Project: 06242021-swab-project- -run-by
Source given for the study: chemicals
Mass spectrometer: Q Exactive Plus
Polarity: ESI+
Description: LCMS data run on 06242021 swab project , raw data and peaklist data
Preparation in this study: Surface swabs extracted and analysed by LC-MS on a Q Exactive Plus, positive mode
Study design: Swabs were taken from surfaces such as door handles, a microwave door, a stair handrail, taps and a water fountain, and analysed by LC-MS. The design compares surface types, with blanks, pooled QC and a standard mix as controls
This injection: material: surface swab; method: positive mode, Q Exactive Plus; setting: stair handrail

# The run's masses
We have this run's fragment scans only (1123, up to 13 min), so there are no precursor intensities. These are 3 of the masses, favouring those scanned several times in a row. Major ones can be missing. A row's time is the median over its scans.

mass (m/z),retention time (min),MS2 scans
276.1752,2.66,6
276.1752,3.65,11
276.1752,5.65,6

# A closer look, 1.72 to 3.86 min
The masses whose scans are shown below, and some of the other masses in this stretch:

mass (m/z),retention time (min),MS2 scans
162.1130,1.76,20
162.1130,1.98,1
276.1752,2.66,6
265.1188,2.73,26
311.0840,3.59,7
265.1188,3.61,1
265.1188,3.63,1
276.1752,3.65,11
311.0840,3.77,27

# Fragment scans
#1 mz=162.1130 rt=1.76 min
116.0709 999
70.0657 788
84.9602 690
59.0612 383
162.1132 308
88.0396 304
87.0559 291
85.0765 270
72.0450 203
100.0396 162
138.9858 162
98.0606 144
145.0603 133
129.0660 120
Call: Composition C7H16NO3+; not identified further.
Assigned peaks: 70.0657 C4H8N+ loss of C3H8O3; 72.0450 C3H6NO+ loss of C4H10O2; 88.0396 C3H6NO2+ loss of C4H10O; 98.0606 C5H8NO+; 100.0396 C4H6NO2+; 116.0709 C5H10NO2+ loss of C2H6O; 162.1132 precursor

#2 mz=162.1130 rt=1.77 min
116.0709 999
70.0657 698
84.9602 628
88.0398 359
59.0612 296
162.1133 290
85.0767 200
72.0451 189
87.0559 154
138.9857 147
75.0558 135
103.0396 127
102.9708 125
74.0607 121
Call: Composition C7H16NO3+; not identified further.
Assigned peaks: 70.0657 C4H8N+ loss of C3H8O3; 72.0451 C3H6NO+ loss of C4H10O2; 74.0607 C3H8NO+ loss of C4H8O2; 88.0398 C3H6NO2+ loss of C4H10O; 103.0396 C4H7O3+ loss of C3H9N; 116.0709 C5H10NO2+ loss of C2H6O; 162.1133 precursor

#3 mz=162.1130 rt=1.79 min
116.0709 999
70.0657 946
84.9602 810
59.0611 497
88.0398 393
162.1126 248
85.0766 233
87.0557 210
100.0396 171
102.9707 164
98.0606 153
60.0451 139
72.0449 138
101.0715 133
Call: Composition C7H16NO3+; not identified further.
Assigned peaks: 60.0451 C2H6NO+ loss of C5H10O2; 70.0657 C4H8N+ loss of C3H8O3; 72.0449 C3H6NO+ loss of C4H10O2; 88.0398 C3H6NO2+ loss of C4H10O; 98.0606 C5H8NO+; 100.0396 C4H6NO2+; 116.0709 C5H10NO2+ loss of C2H6O; 162.1126 precursor

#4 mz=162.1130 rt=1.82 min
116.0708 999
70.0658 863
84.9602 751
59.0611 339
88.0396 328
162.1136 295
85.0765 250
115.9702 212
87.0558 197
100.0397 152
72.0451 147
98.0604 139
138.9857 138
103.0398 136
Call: Composition C7H16NO3+; not identified further.
Assigned peaks: 70.0658 C4H8N+ loss of C3H8O3; 72.0451 C3H6NO+ loss of C4H10O2; 88.0396 C3H6NO2+ loss of C4H10O; 98.0604 C5H8NO+; 100.0397 C4H6NO2+; 103.0398 C4H7O3+ loss of C3H9N; 116.0708 C5H10NO2+ loss of C2H6O; 162.1136 precursor

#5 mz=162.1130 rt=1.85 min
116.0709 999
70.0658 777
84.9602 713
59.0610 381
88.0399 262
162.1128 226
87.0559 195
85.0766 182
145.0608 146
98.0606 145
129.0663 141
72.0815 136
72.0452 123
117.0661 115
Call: Composition C7H16NO3+; not identified further.
Assigned peaks: 70.0658 C4H8N+ loss of C3H8O3; 72.0452 C3H6NO+ loss of C4H10O2; 72.0815 C4H10N+ loss of C3H6O3; 88.0399 C3H6NO2+ loss of C4H10O; 98.0606 C5H8NO+; 116.0709 C5H10NO2+ loss of C2H6O; 162.1128 precursor

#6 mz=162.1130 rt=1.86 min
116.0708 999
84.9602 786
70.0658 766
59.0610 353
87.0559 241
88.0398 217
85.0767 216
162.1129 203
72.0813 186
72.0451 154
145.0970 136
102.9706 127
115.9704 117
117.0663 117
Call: Composition C7H16NO3+; not identified further.
Assigned peaks: 70.0658 C4H8N+ loss of C3H8O3; 72.0451 C3H6NO+ loss of C4H10O2; 72.0813 C4H10N+ loss of C3H6O3; 88.0398 C3H6NO2+ loss of C4H10O; 116.0708 C5H10NO2+ loss of C2H6O; 162.1129 precursor

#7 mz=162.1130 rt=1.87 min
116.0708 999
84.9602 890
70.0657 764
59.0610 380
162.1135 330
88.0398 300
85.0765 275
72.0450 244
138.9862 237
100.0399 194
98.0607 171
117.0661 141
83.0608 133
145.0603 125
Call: Composition C7H16NO3+; not identified further.
Assigned peaks: 70.0657 C4H8N+ loss of C3H8O3; 72.0450 C3H6NO+ loss of C4H10O2; 88.0398 C3H6NO2+ loss of C4H10O; 98.0607 C5H8NO+; 100.0399 C4H6NO2+; 116.0708 C5H10NO2+ loss of C2H6O; 162.1135 precursor

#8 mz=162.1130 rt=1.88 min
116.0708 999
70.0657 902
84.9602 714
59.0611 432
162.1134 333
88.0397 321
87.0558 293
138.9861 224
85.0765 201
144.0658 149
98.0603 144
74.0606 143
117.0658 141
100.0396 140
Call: Composition C7H16NO3+; not identified further.
Assigned peaks: 70.0657 C4H8N+ loss of C3H8O3; 74.0606 C3H8NO+ loss of C4H8O2; 88.0397 C3H6NO2+ loss of C4H10O; 98.0603 C5H8NO+; 100.0396 C4H6NO2+; 116.0708 C5H10NO2+ loss of C2H6O; 162.1134 precursor

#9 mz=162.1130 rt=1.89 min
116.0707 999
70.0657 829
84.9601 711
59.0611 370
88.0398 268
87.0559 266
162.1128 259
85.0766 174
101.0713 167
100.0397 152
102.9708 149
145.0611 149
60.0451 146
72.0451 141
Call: Composition C7H16NO3+; not identified further.
Assigned peaks: 60.0451 C2H6NO+ loss of C5H10O2; 70.0657 C4H8N+ loss of C3H8O3; 72.0451 C3H6NO+ loss of C4H10O2; 88.0398 C3H6NO2+ loss of C4H10O; 100.0397 C4H6NO2+; 116.0707 C5H10NO2+ loss of C2H6O; 162.1128 precursor

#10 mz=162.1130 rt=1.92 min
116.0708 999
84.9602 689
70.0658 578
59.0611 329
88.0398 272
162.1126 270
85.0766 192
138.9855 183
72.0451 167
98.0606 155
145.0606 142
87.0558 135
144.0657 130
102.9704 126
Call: Composition C7H16NO3+; not identified further.
Assigned peaks: 70.0658 C4H8N+ loss of C3H8O3; 72.0451 C3H6NO+ loss of C4H10O2; 88.0398 C3H6NO2+ loss of C4H10O; 98.0606 C5H8NO+; 116.0708 C5H10NO2+ loss of C2H6O; 162.1126 precursor

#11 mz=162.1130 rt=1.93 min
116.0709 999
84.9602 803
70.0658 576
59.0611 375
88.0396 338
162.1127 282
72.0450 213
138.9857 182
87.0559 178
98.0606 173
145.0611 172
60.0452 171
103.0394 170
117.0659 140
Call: Composition C7H16NO3+; not identified further.
Assigned peaks: 60.0452 C2H6NO+ loss of C5H10O2; 70.0658 C4H8N+ loss of C3H8O3; 72.0450 C3H6NO+ loss of C4H10O2; 88.0396 C3H6NO2+ loss of C4H10O; 98.0606 C5H8NO+; 103.0394 C4H7O3+ loss of C3H9N; 116.0709 C5H10NO2+ loss of C2H6O; 162.1127 precursor

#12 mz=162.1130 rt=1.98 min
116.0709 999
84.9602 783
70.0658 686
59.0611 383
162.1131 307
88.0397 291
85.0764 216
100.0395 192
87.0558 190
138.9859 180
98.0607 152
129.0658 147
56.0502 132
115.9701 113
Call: Composition C7H16NO3+; not identified further.
Assigned peaks: 56.0502 C3H6N+ loss of C4H10O3; 70.0658 C4H8N+ loss of C3H8O3; 88.0397 C3H6NO2+ loss of C4H10O; 98.0607 C5H8NO+; 100.0395 C4H6NO2+; 116.0709 C5H10NO2+ loss of C2H6O; 162.1131 precursor

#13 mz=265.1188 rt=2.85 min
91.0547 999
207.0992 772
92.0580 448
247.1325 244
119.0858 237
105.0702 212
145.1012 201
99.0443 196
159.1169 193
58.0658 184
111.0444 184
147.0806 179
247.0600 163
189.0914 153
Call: Composition C13H17N2O4+; not identified further.
Assigned peaks: 58.0658 C3H8N+; 91.0547 C7H7+ loss of C6H10N2O4; 99.0443 C5H7O2+ loss of C8H10N2O2; 105.0702 C8H9+ loss of C5H8N2O4; 111.0444 C6H7O2+ loss of C7H10N2O2; 119.0858 C9H11+ loss of C4H6N2O4; 145.1012 C11H13+ loss of C2H4N2O4; 147.0806 C10H11O+ loss of C3H6N2O3; 159.1169 C12H15+ loss of CH2N2O4; 189.0914 C12H13O2+ loss of CH4N2O2

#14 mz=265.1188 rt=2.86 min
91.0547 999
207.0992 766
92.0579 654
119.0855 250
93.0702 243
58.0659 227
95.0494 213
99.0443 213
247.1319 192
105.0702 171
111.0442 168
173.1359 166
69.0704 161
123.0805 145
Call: Composition C13H17N2O4+; not identified further.
Assigned peaks: 58.0659 C3H8N+; 69.0704 C5H9+ loss of C8H8N2O4; 91.0547 C7H7+ loss of C6H10N2O4; 93.0702 C7H9+ loss of C6H8N2O4; 95.0494 C6H7O+ loss of C7H10N2O3; 99.0443 C5H7O2+ loss of C8H10N2O2; 105.0702 C8H9+ loss of C5H8N2O4; 111.0442 C6H7O2+ loss of C7H10N2O2; 119.0855 C9H11+ loss of C4H6N2O4; 123.0805 C8H11O+ loss of C5H6N2O3

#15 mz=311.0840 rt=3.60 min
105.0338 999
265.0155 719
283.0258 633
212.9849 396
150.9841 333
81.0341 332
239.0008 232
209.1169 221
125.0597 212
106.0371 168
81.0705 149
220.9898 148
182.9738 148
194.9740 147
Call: Small ions: 125.0597 C7H9O2+.

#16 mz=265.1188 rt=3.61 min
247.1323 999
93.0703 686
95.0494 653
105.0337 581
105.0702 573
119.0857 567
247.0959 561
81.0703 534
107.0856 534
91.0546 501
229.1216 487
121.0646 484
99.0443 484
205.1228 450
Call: Composition C13H17N2O4+; not identified further. A better scan would help confirm this.
Assigned peaks: 81.0703 C6H9+ loss of C7H8N2O4; 91.0546 C7H7+ loss of C6H10N2O4; 93.0703 C7H9+ loss of C6H8N2O4; 95.0494 C6H7O+ loss of C7H10N2O3; 99.0443 C5H7O2+ loss of C8H10N2O2; 105.0337 C7H5O+ loss of C6H12N2O3; 105.0702 C8H9+ loss of C5H8N2O4; 107.0856 C8H11+ loss of C5H6N2O4; 119.0857 C9H11+ loss of C4H6N2O4; 121.0646 C8H9O+ loss of C5H8N2O3

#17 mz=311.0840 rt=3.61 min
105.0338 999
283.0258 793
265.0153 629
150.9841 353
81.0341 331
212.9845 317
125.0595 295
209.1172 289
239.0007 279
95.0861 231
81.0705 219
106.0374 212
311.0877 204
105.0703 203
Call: Small ions: 125.0595 C7H9O2+, 105.0703 C8H9+.

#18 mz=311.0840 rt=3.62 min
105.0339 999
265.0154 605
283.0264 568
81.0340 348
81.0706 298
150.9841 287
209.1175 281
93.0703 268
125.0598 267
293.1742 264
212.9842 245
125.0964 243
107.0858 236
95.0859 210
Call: Small ions: 125.0598 C7H9O2+, 107.0858 C8H11+, 95.0859 C7H11+, 93.0703 C7H9+.

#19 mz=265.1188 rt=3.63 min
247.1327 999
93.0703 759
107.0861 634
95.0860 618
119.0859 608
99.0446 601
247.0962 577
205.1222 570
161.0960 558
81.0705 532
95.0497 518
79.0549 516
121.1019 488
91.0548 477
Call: Composition C13H17N2O4+; not identified further. A better scan would help confirm this.
Assigned peaks: 79.0549 C6H7+ loss of C7H10N2O4; 81.0705 C6H9+ loss of C7H8N2O4; 91.0548 C7H7+ loss of C6H10N2O4; 93.0703 C7H9+ loss of C6H8N2O4; 95.0497 C6H7O+ loss of C7H10N2O3; 95.0860 C7H11+ loss of C6H6N2O4; 99.0446 C5H7O2+ loss of C8H10N2O2; 107.0861 C8H11+ loss of C5H6N2O4; 119.0859 C9H11+ loss of C4H6N2O4; 121.1019 C9H13+ loss of C4H4N2O4; 161.0960 C11H13O+ loss of C2H4N2O3

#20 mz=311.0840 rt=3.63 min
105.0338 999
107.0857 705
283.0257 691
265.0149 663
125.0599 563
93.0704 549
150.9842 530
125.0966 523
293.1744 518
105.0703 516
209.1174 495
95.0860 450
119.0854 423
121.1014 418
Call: Small ions: 125.0599 C7H9O2+, 119.0854 C9H11+, 107.0857 C8H11+, 105.0703 C8H9+, 95.0860 C7H11+, 93.0704 C7H9+.

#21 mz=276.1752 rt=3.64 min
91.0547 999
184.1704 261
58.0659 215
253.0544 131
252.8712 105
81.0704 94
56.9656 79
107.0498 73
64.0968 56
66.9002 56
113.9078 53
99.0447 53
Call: Composition C20H22N+; not identified further. A better scan would help confirm this.
Assigned peaks: 58.0659 C3H8N+; 81.0704 C6H9+ loss of C14H13N; 91.0547 C7H7+ loss of C13H15N

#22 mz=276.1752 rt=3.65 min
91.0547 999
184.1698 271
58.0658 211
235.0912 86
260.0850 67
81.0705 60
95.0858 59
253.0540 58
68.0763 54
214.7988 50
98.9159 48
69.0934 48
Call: Composition C20H22N+; not identified further. A better scan would help confirm this.
Assigned peaks: 58.0658 C3H8N+; 81.0705 C6H9+ loss of C14H13N; 91.0547 C7H7+ loss of C13H15N; 95.0858 C7H11+ loss of C13H11N

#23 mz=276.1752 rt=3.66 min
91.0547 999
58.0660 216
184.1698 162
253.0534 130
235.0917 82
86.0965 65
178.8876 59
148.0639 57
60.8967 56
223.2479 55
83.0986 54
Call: Composition C20H22N+; not identified further. A better scan would help confirm this.
Assigned peaks: 58.0660 C3H8N+; 86.0965 C5H12N+ loss of C15H10; 91.0547 C7H7+ loss of C13H15N

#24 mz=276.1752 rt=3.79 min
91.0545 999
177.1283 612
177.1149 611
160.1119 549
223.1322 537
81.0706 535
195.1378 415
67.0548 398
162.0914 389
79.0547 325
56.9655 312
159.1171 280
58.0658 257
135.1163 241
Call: Best ion formula, uncertain: C20H22N+.
Assigned peaks: 58.0658 C3H8N+; 67.0548 C5H7+; 79.0547 C6H7+ loss of C14H15N; 81.0706 C6H9+ loss of C14H13N; 91.0545 C7H7+ loss of C13H15N; 135.1163 C10H15+ loss of C10H7N; 159.1171 C12H15+ loss of C8H7N; 160.1119 C11H14N+ loss of C9H8

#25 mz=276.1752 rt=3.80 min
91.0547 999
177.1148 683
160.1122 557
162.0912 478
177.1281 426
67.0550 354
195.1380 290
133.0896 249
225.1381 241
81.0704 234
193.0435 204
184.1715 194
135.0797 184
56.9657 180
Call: Composition C20H22N+; not identified further.

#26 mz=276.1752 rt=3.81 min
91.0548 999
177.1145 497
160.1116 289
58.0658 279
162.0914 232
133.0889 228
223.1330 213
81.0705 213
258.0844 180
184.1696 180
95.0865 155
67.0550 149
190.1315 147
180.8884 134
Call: Composition C20H22N+; not identified further.
Assigned peaks: 58.0658 C3H8N+; 67.0550 C5H7+; 81.0705 C6H9+ loss of C14H13N; 91.0548 C7H7+ loss of C13H15N; 95.0865 C7H11+ loss of C13H11N; 160.1116 C11H14N+ loss of C9H8

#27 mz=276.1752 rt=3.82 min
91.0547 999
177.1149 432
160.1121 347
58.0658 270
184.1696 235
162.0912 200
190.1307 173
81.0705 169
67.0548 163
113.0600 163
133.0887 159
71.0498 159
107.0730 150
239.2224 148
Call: Composition C20H22N+; not identified further.
Assigned peaks: 58.0658 C3H8N+; 67.0548 C5H7+; 81.0705 C6H9+ loss of C14H13N; 91.0547 C7H7+ loss of C13H15N; 107.0730 C7H9N+•; 160.1121 C11H14N+ loss of C9H8

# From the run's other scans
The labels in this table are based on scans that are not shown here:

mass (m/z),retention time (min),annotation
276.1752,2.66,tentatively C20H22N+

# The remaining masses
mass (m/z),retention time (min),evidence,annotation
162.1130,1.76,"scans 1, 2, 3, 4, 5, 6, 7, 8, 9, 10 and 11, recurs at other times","C7H16NO3+ (perhaps background, or a peak's tail)"
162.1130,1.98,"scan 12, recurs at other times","C7H16NO3+ (perhaps background, or a peak's tail)"
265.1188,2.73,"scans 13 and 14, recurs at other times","C13H17N2O4+ (perhaps background, or a peak's tail)"
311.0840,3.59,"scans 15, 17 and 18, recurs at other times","no label (perhaps background, or a peak's tail)"
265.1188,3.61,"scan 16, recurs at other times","probably C13H17N2O4+ (perhaps background, or a peak's tail)"
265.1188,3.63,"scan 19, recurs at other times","probably C13H17N2O4+ (perhaps background, or a peak's tail)"
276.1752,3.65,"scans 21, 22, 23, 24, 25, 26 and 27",probably C20H22N+
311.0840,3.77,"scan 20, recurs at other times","no label (perhaps background, or a peak's tail)"